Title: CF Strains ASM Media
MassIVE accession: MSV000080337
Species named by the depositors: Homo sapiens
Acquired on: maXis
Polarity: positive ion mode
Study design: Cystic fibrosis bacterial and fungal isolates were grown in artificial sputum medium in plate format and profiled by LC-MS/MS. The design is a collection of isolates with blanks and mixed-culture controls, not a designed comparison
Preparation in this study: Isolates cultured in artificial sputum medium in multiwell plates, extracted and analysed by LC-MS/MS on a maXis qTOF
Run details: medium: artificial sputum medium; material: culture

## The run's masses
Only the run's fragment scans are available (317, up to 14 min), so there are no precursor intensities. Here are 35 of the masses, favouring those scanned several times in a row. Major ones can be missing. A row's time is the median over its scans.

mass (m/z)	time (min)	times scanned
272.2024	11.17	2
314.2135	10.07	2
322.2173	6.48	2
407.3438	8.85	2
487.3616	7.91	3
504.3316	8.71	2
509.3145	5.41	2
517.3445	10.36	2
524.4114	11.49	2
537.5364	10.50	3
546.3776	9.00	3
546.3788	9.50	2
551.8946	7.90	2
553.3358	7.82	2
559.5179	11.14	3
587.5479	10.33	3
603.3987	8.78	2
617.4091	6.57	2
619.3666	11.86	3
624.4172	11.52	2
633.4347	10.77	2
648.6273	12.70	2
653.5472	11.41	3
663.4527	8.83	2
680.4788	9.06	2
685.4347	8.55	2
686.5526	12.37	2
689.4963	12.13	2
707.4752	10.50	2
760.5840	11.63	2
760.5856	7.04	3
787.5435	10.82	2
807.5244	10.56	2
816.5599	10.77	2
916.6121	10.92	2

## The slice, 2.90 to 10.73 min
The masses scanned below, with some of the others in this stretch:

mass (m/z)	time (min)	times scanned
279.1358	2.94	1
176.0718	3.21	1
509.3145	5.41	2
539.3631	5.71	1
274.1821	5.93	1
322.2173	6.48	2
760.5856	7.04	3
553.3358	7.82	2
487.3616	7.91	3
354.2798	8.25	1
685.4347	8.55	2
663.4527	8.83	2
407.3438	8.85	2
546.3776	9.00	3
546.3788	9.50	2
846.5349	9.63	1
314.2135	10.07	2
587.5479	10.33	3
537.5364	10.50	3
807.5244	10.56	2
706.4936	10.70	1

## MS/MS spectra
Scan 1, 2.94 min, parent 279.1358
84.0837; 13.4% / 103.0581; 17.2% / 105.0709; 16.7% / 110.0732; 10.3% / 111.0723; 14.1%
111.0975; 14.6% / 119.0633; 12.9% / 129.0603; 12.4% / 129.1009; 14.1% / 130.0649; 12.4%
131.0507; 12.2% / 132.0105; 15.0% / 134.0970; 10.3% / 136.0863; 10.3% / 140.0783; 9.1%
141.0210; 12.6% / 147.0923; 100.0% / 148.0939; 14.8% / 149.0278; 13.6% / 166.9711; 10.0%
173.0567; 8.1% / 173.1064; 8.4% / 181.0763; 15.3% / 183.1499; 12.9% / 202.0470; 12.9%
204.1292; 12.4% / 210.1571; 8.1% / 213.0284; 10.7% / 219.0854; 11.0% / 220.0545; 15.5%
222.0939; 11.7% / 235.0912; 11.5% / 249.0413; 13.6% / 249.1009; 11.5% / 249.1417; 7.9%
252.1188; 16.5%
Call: Neutral losses: C5H8O4 to 147.0923. Tentative composition C14H19N2O4+. A better scan would help confirm this. Much of the strong signal is not assigned to this ion.

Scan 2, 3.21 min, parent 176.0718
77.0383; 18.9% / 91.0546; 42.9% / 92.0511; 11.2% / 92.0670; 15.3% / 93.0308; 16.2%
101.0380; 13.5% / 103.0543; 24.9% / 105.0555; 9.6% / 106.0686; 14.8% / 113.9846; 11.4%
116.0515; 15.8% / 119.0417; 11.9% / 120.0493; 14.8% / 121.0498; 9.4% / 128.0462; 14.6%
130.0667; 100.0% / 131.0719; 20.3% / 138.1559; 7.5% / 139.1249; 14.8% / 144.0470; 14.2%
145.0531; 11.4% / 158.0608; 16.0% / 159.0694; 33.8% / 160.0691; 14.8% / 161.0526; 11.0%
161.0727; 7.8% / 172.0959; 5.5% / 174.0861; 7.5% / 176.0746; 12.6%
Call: Neutral losses: H2O to 158.0608, CH2O2 to 130.0667, C2H4O2 to 116.0515. Ion C10H10NO2+, likely [M+H]+ of C10H9NO2; structure open.

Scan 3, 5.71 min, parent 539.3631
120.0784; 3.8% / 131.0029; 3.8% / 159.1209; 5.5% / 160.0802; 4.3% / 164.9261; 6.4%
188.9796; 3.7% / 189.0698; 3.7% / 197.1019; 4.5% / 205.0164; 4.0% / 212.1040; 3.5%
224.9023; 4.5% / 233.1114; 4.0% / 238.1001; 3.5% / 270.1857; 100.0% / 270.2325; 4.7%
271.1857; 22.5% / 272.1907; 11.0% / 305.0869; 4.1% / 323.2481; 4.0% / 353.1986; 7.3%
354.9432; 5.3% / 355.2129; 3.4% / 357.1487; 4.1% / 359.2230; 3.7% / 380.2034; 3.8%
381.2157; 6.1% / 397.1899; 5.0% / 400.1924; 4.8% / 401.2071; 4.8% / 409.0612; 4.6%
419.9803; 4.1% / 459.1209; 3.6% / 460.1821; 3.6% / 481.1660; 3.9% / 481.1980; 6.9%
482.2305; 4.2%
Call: Assigned ions: 397.1899 C26H25N2O2+, 353.1986 C25H25N2+, 270.1857 C18H24NO+. Tentative composition C36H47N2O2+.

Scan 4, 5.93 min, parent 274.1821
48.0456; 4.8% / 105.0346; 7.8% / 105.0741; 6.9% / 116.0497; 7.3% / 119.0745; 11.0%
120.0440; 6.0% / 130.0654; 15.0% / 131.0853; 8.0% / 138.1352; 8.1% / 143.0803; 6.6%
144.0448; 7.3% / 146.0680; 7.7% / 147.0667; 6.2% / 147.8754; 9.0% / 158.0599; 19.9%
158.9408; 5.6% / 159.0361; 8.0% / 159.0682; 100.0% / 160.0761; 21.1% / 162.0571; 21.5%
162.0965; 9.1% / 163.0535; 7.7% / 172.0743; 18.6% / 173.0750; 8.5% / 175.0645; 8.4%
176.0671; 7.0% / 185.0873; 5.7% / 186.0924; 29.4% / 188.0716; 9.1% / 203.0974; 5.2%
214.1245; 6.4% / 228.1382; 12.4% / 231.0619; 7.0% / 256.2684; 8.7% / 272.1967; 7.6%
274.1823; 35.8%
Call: Fragments: 186.0924 C12H12NO+, 160.0761 C10H10NO+. Tentative composition C17H24NO2+.

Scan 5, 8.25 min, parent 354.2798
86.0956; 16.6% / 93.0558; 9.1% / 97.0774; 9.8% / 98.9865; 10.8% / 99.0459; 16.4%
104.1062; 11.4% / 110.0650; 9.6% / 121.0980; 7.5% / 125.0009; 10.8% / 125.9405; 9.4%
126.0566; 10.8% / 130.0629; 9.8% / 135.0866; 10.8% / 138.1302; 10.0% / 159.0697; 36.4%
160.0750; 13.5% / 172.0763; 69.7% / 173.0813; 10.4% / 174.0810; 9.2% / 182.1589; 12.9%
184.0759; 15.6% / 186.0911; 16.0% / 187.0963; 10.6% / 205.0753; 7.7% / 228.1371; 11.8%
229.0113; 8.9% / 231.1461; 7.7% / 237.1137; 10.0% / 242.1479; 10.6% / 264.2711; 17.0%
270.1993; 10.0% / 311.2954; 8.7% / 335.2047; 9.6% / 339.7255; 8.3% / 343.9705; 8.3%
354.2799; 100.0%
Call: Peaks explained: 228.1371 C15H18NO+, 186.0911 C12H12NO+, 184.0759 C12H10NO+, 172.0763 C11H10NO+, 104.1062 C5H14NO+, 86.0956 C5H12N+. Tentative composition C24H36NO+.

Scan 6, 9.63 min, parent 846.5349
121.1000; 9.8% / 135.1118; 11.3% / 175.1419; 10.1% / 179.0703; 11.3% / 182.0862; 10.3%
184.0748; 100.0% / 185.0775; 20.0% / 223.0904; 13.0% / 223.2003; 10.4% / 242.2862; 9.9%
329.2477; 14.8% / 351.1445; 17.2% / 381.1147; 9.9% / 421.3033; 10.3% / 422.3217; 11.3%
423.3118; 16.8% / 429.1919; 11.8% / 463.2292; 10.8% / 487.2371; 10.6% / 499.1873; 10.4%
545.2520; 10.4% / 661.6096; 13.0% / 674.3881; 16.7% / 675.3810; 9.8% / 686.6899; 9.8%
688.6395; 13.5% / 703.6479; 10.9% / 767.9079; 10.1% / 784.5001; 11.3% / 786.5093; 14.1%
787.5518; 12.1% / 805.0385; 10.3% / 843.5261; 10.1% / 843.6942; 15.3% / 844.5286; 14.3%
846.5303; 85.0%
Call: Neutral losses: C2H4O2 to 786.5093. Small ions: 135.1118 C5H15N2O2+. Formula: undetermined. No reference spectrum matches.

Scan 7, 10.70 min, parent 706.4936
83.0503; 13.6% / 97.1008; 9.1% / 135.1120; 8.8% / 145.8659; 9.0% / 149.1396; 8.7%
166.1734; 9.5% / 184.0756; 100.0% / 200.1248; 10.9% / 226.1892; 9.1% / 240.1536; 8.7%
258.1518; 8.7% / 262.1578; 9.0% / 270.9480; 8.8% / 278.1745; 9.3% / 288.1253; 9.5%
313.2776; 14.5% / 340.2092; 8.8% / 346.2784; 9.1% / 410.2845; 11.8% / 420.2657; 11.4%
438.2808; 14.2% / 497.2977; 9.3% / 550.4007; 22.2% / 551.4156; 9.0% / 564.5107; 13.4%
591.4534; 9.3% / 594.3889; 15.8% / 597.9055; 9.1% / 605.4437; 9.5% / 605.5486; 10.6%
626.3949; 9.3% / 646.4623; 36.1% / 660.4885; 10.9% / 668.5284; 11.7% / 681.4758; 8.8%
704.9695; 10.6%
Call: Neutral losses: CH2O2 to 660.4885. Small ions: 149.1396 C5H17N4O+, 135.1120 C5H15N2O2+, 97.1008 C7H13+, 83.0503 C5H7O+. Formula: undetermined. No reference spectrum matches.

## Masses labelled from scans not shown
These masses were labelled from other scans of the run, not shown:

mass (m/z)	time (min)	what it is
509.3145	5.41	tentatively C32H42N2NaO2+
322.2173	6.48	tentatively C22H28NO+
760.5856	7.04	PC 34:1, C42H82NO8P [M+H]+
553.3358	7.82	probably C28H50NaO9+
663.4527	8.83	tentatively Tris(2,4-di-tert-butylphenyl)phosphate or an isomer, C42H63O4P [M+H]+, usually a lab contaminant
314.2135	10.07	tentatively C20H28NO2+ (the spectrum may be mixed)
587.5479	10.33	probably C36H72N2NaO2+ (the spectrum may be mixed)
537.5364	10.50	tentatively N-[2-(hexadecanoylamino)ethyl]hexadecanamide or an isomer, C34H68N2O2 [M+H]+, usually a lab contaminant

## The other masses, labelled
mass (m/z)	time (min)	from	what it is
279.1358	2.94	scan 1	tentatively C14H19N2O4+ (the spectrum may be mixed)
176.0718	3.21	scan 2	probably C10H9NO2 [M+H]+
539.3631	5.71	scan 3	tentatively C36H47N2O2+
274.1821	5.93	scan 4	tentatively C17H24NO2+
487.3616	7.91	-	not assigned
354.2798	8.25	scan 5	tentatively C24H36NO+
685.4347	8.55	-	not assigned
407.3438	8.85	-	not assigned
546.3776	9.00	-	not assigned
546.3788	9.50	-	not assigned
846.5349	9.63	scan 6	not assigned
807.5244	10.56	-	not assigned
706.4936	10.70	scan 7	not assigned